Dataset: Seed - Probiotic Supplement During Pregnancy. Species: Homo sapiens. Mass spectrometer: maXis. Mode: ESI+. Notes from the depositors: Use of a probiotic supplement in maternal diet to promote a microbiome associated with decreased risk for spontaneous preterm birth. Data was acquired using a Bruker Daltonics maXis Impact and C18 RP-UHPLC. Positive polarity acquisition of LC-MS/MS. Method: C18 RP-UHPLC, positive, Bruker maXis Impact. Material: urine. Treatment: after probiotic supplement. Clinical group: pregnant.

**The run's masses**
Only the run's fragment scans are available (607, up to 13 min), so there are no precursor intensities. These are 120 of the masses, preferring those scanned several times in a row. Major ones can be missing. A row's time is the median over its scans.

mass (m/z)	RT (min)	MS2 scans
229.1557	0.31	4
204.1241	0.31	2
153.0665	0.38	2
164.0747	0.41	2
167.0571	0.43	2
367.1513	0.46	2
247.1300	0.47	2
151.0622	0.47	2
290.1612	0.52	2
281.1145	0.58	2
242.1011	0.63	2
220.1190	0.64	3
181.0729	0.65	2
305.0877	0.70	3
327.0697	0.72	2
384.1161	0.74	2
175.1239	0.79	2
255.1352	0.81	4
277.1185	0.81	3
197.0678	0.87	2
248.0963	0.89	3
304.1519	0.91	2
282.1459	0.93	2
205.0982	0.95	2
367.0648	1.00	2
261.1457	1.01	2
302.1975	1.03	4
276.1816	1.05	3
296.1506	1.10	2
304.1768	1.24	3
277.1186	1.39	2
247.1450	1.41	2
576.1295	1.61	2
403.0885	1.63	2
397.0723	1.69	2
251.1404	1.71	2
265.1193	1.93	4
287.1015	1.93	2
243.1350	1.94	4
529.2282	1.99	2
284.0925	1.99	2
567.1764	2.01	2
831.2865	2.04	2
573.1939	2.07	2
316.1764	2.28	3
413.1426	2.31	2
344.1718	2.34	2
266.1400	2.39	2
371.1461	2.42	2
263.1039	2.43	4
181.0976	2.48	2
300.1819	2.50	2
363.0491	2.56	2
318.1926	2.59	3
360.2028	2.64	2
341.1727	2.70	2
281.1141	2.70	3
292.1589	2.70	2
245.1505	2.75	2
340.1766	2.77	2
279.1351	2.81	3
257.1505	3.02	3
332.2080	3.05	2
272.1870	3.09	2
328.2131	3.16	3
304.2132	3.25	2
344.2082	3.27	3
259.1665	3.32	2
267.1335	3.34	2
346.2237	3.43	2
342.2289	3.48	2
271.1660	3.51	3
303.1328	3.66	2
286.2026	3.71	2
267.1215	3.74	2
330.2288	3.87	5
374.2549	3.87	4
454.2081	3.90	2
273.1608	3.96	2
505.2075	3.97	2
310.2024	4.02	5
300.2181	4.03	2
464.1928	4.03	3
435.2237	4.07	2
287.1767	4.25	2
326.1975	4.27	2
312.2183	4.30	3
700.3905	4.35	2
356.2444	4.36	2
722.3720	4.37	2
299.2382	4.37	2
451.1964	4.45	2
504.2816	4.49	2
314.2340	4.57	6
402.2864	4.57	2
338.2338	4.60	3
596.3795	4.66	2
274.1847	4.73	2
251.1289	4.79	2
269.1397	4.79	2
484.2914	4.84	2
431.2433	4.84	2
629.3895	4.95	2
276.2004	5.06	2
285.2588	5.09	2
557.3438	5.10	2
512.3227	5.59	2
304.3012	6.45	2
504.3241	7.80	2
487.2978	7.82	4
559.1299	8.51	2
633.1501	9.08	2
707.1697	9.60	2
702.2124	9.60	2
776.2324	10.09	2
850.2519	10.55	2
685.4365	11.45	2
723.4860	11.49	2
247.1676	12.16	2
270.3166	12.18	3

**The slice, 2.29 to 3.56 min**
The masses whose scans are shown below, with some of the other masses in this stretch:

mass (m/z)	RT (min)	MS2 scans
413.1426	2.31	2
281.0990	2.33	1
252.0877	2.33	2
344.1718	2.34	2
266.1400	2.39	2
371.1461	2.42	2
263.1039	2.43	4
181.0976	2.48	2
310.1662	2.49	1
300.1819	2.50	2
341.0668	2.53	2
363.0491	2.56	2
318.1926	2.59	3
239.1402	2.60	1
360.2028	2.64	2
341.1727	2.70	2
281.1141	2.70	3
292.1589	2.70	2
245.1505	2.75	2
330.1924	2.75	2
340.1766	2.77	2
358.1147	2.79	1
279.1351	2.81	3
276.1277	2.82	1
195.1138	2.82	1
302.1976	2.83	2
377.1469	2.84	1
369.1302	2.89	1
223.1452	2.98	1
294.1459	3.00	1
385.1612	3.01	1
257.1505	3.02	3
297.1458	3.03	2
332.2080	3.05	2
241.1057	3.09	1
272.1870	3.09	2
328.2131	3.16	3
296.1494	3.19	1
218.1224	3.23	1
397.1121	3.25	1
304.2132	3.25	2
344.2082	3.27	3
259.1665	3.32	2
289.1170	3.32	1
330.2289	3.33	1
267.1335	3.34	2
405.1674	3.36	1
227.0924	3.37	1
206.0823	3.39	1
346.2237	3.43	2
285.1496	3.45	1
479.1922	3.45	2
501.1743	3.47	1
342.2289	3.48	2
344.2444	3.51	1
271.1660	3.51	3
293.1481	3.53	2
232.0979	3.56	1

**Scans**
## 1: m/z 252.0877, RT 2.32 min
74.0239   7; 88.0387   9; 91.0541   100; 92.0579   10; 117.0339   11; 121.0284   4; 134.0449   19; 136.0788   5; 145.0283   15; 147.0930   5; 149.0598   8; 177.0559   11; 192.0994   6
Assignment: [M+H]+ of C12H13NO5, probably Phenylacetylaspartic acid, O=C(O)CC(NC(=O)Cc1ccccc1)C(=O)O. Class: Carboxylic acids and derivatives.
Chance of each structure for C12H13NO5 [M+H]+: Phenylacetylaspartic acid, O=C(O)CC(NC(=O)Cc1ccccc1)C(=O)O: 0.73 | other: 0.27
Annotated peaks: 177.0559 C10H9O3+ loss of C2H5NO2 | 149.0598 C9H9O2+ | 145.0283 C9H5O2+ | 134.0449 C4H8NO4+ from *NC(CC(=O)O)C(=O)O | 121.0284 C7H5O2+ | 117.0339 C8H5O+ | 91.0541 C7H7+ benzyl/tropylium | 88.0387 C3H6NO2+ | 74.0239 C2H4NO2+

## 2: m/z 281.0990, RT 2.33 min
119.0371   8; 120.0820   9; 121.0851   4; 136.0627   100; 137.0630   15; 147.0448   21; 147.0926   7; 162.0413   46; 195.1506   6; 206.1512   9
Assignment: C10H13N6O4+; most likely C10H12N6O4 as [M+H]+. No structure assigned.
Annotated peaks: 162.0413 C6H4N5O+ | 136.0627 C5H6N5+

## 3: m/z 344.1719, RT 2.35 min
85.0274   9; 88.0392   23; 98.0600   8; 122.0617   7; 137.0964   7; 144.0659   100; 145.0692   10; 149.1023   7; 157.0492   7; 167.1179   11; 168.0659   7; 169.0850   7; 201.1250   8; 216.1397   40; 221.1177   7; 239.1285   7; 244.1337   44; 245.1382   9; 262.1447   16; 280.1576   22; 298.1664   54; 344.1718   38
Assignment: C16H26NO7+; most likely C16H25NO7 as [M+H]+. No structure assigned. Class: Carboxylic acids and derivatives.
Annotated peaks: 344.1718 precursor | 298.1664 C15H24NO5+ loss of CH2O2 | 262.1447 C15H20NO3+ | 244.1337 C15H18NO2+ | 239.1285 C13H19O4+ | 221.1177 C13H17O3+ | 216.1397 C14H18NO+ | 168.0659 C8H10NO3+ | 157.0492 C7H9O4+ | 144.0659 C6H10NO3+ | 137.0964 C9H13O+ | 98.0600 C5H8NO+ | 88.0392 C3H6NO2+

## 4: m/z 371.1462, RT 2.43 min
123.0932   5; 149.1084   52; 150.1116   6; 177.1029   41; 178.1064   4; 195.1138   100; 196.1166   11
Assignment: Ion formula probably C16H23N2O8+. This scan alone may not settle the call.
Annotated peaks: 195.1138 C10H15N2O2+ | 177.1029 C10H13N2O+ | 149.1084 C9H13N2+

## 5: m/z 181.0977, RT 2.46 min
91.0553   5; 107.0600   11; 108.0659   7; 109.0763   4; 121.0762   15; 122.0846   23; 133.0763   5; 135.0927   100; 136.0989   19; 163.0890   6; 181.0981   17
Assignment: Ion formula C9H13N2O2+; adduct and structure open.
Annotated peaks: 181.0981 precursor | 135.0927 C8H11N2+ loss of CH2O2 | 133.0763 C8H9N2+ loss of CH4O2 | 122.0846 C7H10N2+• | 121.0762 C7H9N2+ loss of C2H4O2 | 109.0763 C6H9N2+ loss of C3H4O2 | 107.0600 C6H7N2+ loss of C3H6O2 | 91.0553 C7H7+ loss of C2H6N2O2

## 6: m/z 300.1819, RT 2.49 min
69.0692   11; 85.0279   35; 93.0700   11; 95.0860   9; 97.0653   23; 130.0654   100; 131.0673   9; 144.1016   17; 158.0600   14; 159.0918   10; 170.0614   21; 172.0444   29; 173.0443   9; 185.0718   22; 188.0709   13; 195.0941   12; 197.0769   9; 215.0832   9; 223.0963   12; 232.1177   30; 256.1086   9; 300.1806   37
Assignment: Ion formula C15H26NO5+; adduct and structure open.
Annotated peaks: 300.1806 precursor | 232.1177 C10H18NO5+ loss of C5H8 | 223.0963 C12H15O4+ | 173.0443 C7H9O5+ | 158.0600 C10H8NO+ | 144.1016 C7H14NO2+ | 130.0654 C9H8N+ | 97.0653 C6H9O+ | 95.0860 C7H11+ | 93.0700 C7H9+ | 85.0279 C4H5O2+ | 69.0692 C5H9+

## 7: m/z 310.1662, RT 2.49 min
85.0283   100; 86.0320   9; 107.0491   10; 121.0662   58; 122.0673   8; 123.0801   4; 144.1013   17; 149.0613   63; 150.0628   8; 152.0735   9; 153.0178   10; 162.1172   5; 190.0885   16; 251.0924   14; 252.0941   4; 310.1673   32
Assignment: Ion formula probably C16H24NO5+. This ion alone may not settle the call.
Annotated peaks: 310.1673 precursor | 251.0924 C13H15O5+ loss of C3H9N | 153.0178 C7H5O4+ | 144.1013 C7H14NO2+ | 123.0801 C8H11O+ | 107.0491 C7H7O+ | 85.0283 C4H5O2+

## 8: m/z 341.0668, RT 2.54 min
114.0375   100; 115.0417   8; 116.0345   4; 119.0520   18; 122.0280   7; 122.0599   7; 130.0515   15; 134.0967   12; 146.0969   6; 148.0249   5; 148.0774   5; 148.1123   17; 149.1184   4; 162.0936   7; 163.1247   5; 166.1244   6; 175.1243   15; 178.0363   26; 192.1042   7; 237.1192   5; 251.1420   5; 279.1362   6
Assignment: C11H21N2O4S3+; most likely C11H20N2O4S3 as [M+H]+. No structure assigned. Class: Carboxylic acids and derivatives.
Chance of each structure for C11H20N2O4S3 [M+H]+: Thujan-3-ol, CC(=O)NC(CSC(S)=NCCCC[S+](C)[O-])C(=O)O: 0.49 | other: 0.51
Annotated peaks: 178.0363 C6H12NOS2+ | 175.1243 C11H15N2+ | 148.1123 C10H14N+ | 148.0249 C5H10NS2+ | 146.0969 C10H12N+ | 134.0967 C9H12N+ | 122.0599 C7H8NO+ | 122.0280 C3H8NO2S+ | 119.0520 C5H11OS+ | 116.0345 C4H6NO3+ | 114.0375 C5H8NS+

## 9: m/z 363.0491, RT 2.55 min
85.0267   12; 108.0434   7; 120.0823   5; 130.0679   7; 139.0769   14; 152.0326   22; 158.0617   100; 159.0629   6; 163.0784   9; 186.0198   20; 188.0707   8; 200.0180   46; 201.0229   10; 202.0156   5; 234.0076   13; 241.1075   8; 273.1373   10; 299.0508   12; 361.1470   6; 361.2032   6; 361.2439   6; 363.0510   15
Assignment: Elutes with scan 8, and together they fit one molecule, C11H20N2O4S3, as [M+H]+ there and [M+Na]+ here. [M+Na]+ of C11H20N2O4S3, probably Thujan-3-ol, CC(=O)NC(CSC(S)=NCCCC[S+](C)[O-])C(=O)O. Class: Carboxylic acids and derivatives.
Chance of each structure for C11H20N2O4S3 [M+Na]+: Thujan-3-ol, CC(=O)NC(CSC(S)=NCCCC[S+](C)[O-])C(=O)O: 0.71 | other: 0.29
Annotated peaks: 363.0510 precursor | 299.0508 C10H16N2NaO3S2+ loss of CH4OS | 234.0076 C8H12NOS3+ | 202.0156 C5H9NNaO4S+ | 200.0180 C6H11NNaOS2+ | 188.0707 C11H10NO2+ | 163.0784 C7H15O2S+ | 158.0617 C5H13NNaOS+ | 152.0326 C5H7NNaO3+ | 130.0679 C6H12NS+ | 85.0267 C2H6NaO2+

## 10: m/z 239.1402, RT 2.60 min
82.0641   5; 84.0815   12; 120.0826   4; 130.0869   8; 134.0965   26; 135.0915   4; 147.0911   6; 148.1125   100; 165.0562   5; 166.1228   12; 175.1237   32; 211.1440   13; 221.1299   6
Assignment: C12H19N2O3+; most likely C12H18N2O3 as [M+H]+. No structure assigned.
Annotated peaks: 221.1299 C12H17N2O2+ loss of H2O | 211.1440 C11H19N2O2+ loss of CO | 175.1237 C11H15N2+ loss of CH2O2 + H2O | 166.1228 C10H16NO+ loss of C2H3NO2 | 148.1125 C10H14N+ loss of C2H5NO3 | 147.0911 C9H11N2+ loss of C3H8O3 | 135.0915 C8H11N2+ | 134.0965 C9H12N+ | 130.0869 C6H12NO2+ | 84.0815 C5H10N+

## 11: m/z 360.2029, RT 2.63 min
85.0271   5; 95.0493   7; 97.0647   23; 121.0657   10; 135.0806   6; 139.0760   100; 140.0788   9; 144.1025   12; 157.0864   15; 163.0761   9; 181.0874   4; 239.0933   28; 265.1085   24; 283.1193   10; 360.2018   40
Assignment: C17H30NO7+; most likely C17H29NO7 as [M+H]+. No structure assigned.
Annotated peaks: 360.2018 precursor | 283.1193 C14H19O6+ | 265.1085 C14H17O5+ | 163.0761 C10H11O2+ | 157.0864 C8H13O3+ | 144.1025 C7H14NO2+ | 139.0760 C8H11O2+ | 135.0806 C9H11O+ | 121.0657 C8H9O+ | 97.0647 C6H9O+ | 95.0493 C6H7O+

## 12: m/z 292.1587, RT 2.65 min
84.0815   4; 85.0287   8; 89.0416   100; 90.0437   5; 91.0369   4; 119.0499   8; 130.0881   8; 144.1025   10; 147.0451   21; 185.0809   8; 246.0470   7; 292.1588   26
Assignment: Ion formula probably C13H26NO4S+.
Annotated peaks: 292.1588 precursor | 185.0809 C9H13O4+ | 147.0451 C9H7O2+ | 144.1025 C7H14NO2+ | 119.0499 C8H7O+ | 89.0416 C4H9S+ | 85.0287 C4H5O2+ | 84.0815 C5H10N+

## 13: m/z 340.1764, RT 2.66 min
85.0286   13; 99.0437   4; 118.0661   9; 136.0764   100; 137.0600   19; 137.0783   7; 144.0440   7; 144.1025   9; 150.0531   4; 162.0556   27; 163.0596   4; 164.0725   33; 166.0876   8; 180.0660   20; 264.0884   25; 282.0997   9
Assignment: Ion formula probably C17H26NO6+.
Annotated peaks: 180.0660 C9H10NO3+ | 166.0876 C9H12NO2+ | 162.0556 C9H8NO2+ | 144.1025 C7H14NO2+ | 144.0440 C9H6NO+ | 137.0600 C8H9O2+ | 136.0764 C8H10NO+ | 118.0661 C8H8N+ | 99.0437 C5H7O2+ | 85.0286 C4H5O2+

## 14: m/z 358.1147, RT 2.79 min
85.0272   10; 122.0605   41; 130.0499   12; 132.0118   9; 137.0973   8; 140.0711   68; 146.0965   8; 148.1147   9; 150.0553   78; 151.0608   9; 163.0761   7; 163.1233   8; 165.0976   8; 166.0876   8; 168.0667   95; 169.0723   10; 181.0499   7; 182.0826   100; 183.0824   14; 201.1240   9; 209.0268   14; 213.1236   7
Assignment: Ion formula C15H20NO9+; adduct and structure open.
Annotated peaks: 182.0826 C9H12NO3+ | 181.0499 C9H9O4+ | 168.0667 C8H10NO3+ | 166.0876 C9H12NO2+ | 163.0761 C10H11O2+ | 150.0553 C8H8NO2+ | 146.0965 C10H12N+ | 140.0711 C7H10NO2+ | 137.0973 C9H13O+ | 130.0499 C5H8NO3+ | 122.0605 C7H8NO+

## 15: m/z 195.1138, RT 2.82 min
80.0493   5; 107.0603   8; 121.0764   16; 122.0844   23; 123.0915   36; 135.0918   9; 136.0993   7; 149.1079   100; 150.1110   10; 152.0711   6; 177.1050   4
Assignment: C10H15N2O2+; most likely C10H14N2O2 as [M+H]+. No structure assigned. Class: Diazines.
Chance of each structure for C10H14N2O2 [M+H]+: 4-(5,6-dimethylpyrazin-2-yl)butanoic acid, Cc1ncc(CCCC(=O)O)nc1C: 0.10 | Cc1cnc(C)c(CCCC(=O)O)n1 (in silico): 0.07 | Cc1cnc(CCCC(=O)O)c(C)n1 (in silico): 0.04 | other: 0.79
Annotated peaks: 152.0711 C8H10NO2+ loss of C2H5N | 149.1079 C9H13N2+ loss of CH2O2 | 135.0918 C8H11N2+ loss of C2H4O2 | 123.0915 C7H11N2+ loss of C3H4O2 | 122.0844 C7H10N2+• | 121.0764 C7H9N2+ loss of C3H6O2 | 107.0603 C6H7N2+ loss of C4H8O2 | 80.0493 C5H6N+

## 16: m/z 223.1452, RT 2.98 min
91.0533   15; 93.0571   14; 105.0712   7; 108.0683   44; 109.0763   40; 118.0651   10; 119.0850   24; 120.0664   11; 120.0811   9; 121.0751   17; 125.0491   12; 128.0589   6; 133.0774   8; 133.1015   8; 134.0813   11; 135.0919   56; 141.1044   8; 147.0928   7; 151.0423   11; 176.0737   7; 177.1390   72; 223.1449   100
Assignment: Ion formula C12H19N2O2+; adduct and structure open.
Annotated peaks: 223.1449 precursor | 177.1390 C11H17N2+ loss of CH2O2 | 147.0928 C9H11N2+ loss of C3H8O2 | 135.0919 C8H11N2+ loss of C4H8O2 | 133.1015 C10H13+ loss of C2H6N2O2 | 120.0811 C8H10N+ | 119.0850 C9H11+ | 118.0651 C8H8N+ | 109.0763 C6H9N2+ | 108.0683 C6H8N2+• | 93.0571 C6H7N+•

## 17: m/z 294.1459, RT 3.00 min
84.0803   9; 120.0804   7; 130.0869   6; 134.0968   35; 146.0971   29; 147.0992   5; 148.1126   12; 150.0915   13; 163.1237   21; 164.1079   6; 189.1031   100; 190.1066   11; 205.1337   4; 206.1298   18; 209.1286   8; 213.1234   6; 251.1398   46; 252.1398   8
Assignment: C14H20N3O4+; most likely C14H19N3O4 as [M+H]+. No structure assigned. Class: Carboxylic acids and derivatives.
Annotated peaks: 251.1398 C13H19N2O3+ loss of HNCO | 213.1234 C10H17N2O3+ loss of C4H3NO | 209.1286 C11H17N2O2+ loss of C3H3NO2 | 206.1298 C11H16N3O+ loss of C3H4O3 | 205.1337 C12H17N2O+ loss of C2H3NO3 | 189.1031 C11H13N2O+ | 164.1079 C10H14NO+ | 163.1237 C10H15N2+ | 150.0915 C9H12NO+ | 148.1126 C10H14N+ | 146.0971 C10H12N+ | 134.0968 C9H12N+ | 130.0869 C6H12NO2+ | 120.0804 C8H10N+ | 84.0803 C5H10N+

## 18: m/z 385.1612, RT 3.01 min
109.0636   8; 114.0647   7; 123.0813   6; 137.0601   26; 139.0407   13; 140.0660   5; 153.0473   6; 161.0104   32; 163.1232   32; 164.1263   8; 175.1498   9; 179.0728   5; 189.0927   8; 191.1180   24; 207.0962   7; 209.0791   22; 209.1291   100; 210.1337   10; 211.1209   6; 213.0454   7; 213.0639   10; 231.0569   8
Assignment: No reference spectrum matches. Formula: undetermined. Neutral losses: C6H8O6 to 209.1291. By mass alone: 163.1232 C10H15N2+, 123.0813 C8H11O+.

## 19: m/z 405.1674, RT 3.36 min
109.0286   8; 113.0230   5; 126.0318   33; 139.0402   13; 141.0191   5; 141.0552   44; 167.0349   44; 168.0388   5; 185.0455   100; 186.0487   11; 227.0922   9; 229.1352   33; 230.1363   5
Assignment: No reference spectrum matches. Formula: undetermined. Neutral losses: C6H8O6 to 229.1352. By mass alone: 141.0552 C7H9O3+, 141.0191 C6H5O4+, 109.0286 C6H5O2+.

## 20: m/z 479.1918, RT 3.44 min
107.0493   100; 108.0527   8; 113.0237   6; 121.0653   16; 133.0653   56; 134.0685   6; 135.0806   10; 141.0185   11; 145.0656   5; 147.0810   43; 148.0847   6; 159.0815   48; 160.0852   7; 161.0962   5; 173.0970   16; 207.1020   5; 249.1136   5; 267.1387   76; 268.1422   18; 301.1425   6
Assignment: C24H31O10+; most likely C24H30O10 as [M+H]+. No structure assigned. Class: Lignan glycosides.
Chance of each structure for C24H30O10 [M+H]+: Enterodiol glucuronide, O=C(O)C1OC(Oc2cccc(CC(CO)C(CO)Cc3cccc(O)c3)c2)C(O)C(O)C1O: 0.11 | other: 0.89
Annotated peaks: 267.1387 C18H19O2+ | 249.1136 C14H17O4+ | 207.1020 C12H15O3+ | 173.0970 C12H13O+ | 161.0962 C11H13O+ | 159.0815 C11H11O+ | 147.0810 C10H11O+ | 145.0656 C10H9O+ | 141.0185 C6H5O4+ | 135.0806 C9H11O+ | 133.0653 C9H9O+ | 121.0653 C8H9O+ | 113.0237 C5H5O3+ | 107.0493 C7H7O+

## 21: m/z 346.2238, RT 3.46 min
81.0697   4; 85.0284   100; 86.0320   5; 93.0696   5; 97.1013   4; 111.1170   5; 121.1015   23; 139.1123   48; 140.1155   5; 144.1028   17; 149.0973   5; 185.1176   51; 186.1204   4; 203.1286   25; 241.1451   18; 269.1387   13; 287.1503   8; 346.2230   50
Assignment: CAR 10:1;O2, C17H31NO6, [M+H]+; acylcarnitine by its class-specific fragments.
Annotated peaks: 346.2230 precursor | 287.1503 C14H23O6+ loss of C3H9N | 269.1387 C14H21O5+ | 241.1451 C13H21O4+ | 203.1286 C10H19O4+ | 185.1176 C10H17O3+ | 149.0973 C10H13O+ | 144.1028 C7H14NO2+ | 139.1123 C9H15O+ | 121.1015 C9H13+ | 111.1170 C8H15+ | 97.1013 C7H13+ | 93.0696 C7H9+ | 85.0284 C4H5O2+ | 81.0697 C6H9+

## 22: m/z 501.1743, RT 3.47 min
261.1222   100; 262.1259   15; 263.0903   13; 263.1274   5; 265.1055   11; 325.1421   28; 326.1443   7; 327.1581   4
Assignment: Appears at about the same time as scan 20, and together they fit one molecule, C24H30O10, as [M+H]+ there and [M+Na]+ here. The ion is then C24H30NaO10+.

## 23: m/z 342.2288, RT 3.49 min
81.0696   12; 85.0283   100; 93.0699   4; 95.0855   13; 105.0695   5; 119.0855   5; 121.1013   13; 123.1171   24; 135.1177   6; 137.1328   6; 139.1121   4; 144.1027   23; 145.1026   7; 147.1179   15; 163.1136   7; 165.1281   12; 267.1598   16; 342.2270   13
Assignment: CAR 11:2;O, C18H31NO5, [M+H]+; acylcarnitine by its class-specific fragments.
Annotated peaks: 342.2270 precursor | 267.1598 C15H23O4+ loss of C3H9NO | 165.1281 C11H17O+ | 147.1179 C11H15+ | 145.1026 C11H13+ | 144.1027 C7H14NO2+ | 139.1121 C9H15O+ | 137.1328 C10H17+ | 135.1177 C10H15+ | 123.1171 C9H15+ | 121.1013 C9H13+ | 119.0855 C9H11+ | 105.0695 C8H9+ | 95.0855 C7H11+ | 93.0699 C7H9+ | 85.0283 C4H5O2+ | 81.0696 C6H9+

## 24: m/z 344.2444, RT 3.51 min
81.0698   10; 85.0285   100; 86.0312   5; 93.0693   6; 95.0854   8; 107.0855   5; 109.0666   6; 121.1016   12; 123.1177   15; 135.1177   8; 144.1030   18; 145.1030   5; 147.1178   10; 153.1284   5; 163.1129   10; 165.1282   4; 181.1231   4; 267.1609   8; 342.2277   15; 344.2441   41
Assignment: CAR 11:1;O, C18H33NO5, [M+H]+; acylcarnitine by its class-specific fragments.
Annotated peaks: 344.2441 precursor | 267.1609 C15H23O4+ | 181.1231 C11H17O2+ | 165.1282 C11H17O+ | 163.1129 C11H15O+ | 153.1284 C10H17O+ | 147.1178 C11H15+ | 144.1030 C7H14NO2+ | 135.1177 C10H15+ | 123.1177 C9H15+ | 121.1016 C9H13+ | 107.0855 C8H11+ | 95.0854 C7H11+ | 93.0693 C7H9+ | 85.0285 C4H5O2+ | 81.0698 C6H9+

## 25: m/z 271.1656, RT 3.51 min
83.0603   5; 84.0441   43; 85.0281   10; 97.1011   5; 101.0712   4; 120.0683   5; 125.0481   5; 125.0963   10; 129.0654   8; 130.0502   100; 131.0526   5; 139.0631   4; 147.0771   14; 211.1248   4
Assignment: C13H23N2O4+; most likely C13H22N2O4 as [M+H]+. No structure assigned. Class: Carboxylic acids and derivatives.
Annotated peaks: 147.0771 C5H11N2O3+ | 130.0502 C5H8NO3+ | 129.0654 C5H9N2O2+ | 125.0963 C8H13O+ | 101.0712 C4H9N2O+ | 97.1011 C7H13+ | 85.0281 C4H5O2+ | 84.0441 C4H6NO+ | 83.0603 C4H7N2+

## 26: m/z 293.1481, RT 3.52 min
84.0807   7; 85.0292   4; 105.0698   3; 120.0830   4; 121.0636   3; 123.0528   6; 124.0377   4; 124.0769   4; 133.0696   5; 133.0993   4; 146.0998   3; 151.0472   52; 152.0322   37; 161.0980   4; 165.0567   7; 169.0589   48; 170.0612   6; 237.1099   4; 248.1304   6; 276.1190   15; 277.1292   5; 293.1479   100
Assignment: Elutes with scan 25, and together they fit one molecule, C13H22N2O4, as [M+H]+ there and [M+Na]+ here. A weak lead: FA 8:1 amide of glutamine, C13H22N2O4, [M+Na]+.
Annotated peaks: 293.1479 precursor | 237.1099 C11H18NaO4+ loss of C2H4N2 | 169.0589 C5H10N2NaO3+ | 152.0322 C5H7NNaO3+ | 151.0472 C5H8N2NaO2+ | 124.0769 C7H10NO+ | 124.0377 C4H7NNaO2+ | 123.0528 C4H8N2NaO+ | 121.0636 C6H10NaO+ | 105.0698 C8H9+ | 85.0292 C4H5O2+ | 84.0807 C5H10N+

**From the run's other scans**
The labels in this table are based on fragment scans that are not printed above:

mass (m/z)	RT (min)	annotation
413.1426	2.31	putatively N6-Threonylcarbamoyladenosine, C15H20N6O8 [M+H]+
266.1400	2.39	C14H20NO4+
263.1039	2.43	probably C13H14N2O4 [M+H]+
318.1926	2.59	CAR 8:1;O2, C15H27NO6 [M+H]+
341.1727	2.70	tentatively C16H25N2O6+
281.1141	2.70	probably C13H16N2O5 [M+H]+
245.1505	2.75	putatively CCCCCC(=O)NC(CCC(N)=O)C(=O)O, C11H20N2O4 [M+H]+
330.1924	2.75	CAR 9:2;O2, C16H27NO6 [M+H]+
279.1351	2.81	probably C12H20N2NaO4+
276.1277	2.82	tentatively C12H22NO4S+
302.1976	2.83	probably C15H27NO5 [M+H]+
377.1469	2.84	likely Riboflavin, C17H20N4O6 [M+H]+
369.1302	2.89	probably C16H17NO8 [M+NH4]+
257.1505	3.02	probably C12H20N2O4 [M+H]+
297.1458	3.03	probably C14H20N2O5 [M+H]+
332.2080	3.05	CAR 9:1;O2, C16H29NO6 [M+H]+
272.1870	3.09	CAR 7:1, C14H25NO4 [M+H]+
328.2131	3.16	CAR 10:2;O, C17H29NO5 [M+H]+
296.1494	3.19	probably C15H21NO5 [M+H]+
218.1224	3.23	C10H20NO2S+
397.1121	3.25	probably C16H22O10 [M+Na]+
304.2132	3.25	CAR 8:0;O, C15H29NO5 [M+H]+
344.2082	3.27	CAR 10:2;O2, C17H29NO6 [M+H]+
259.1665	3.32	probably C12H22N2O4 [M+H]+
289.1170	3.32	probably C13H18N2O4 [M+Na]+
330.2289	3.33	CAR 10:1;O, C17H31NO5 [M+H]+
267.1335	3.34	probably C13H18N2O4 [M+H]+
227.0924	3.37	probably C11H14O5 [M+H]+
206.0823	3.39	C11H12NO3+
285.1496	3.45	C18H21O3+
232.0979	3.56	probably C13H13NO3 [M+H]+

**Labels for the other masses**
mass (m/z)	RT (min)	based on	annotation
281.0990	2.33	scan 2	probably C10H12N6O4 [M+H]+
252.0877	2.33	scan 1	likely Phenylacetylaspartic acid, C12H13NO5 [M+H]+
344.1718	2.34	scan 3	probably C16H25NO7 [M+H]+
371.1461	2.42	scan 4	tentatively C16H23N2O8+
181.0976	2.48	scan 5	C9H13N2O2+
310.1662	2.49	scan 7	tentatively C16H24NO5+
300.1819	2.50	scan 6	C15H26NO5+
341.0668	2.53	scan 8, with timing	probably [M+H]+ of the molecule that gives 363.0491 (likely Thujan-3-ol)
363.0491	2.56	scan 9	likely Thujan-3-ol, C11H20N2O4S3 [M+Na]+
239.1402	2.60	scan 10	probably C12H18N2O3 [M+H]+
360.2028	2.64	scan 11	probably C17H29NO7 [M+H]+
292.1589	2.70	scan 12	tentatively C13H26NO4S+
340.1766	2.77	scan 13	tentatively C17H26NO6+
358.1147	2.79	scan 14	C15H20NO9+
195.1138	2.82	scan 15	probably C10H14N2O2 [M+H]+
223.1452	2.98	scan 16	C12H19N2O2+
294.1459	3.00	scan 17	probably C14H19N3O4 [M+H]+
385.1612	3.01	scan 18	unlabelled
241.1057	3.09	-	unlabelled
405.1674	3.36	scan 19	unlabelled
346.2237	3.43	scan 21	CAR 10:1;O2, C17H31NO6 [M+H]+
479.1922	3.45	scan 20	probably C24H30O10 [M+H]+
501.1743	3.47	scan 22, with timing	probably [M+Na]+ of the molecule that gives 479.1922 (C24H30O10)
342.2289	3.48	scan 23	CAR 11:2;O, C18H31NO5 [M+H]+
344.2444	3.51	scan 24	CAR 11:1;O, C18H33NO5 [M+H]+
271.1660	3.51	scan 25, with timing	probably [M+H]+ of the molecule that gives 293.1481 (tentatively FA 8:1 amide of glutamine)
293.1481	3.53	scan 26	tentatively FA 8:1 amide of glutamine, C13H22N2O4 [M+Na]+

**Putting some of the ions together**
- At 2.56 min, 2 masses probably come from one molecule, likely Thujan-3-ol (C11H20N2O4S3): 363.0491 [M+Na]+ and 341.0668 [M+H]+.
- At 3.45 min, 2 masses probably come from one molecule, C24H30O10: 479.1922 [M+H]+ and 501.1743 [M+Na]+.
- At 3.53 min, 2 masses probably come from one molecule, tentatively FA 8:1 amide of glutamine (C13H22N2O4): 293.1481 [M+Na]+ and 271.1660 [M+H]+.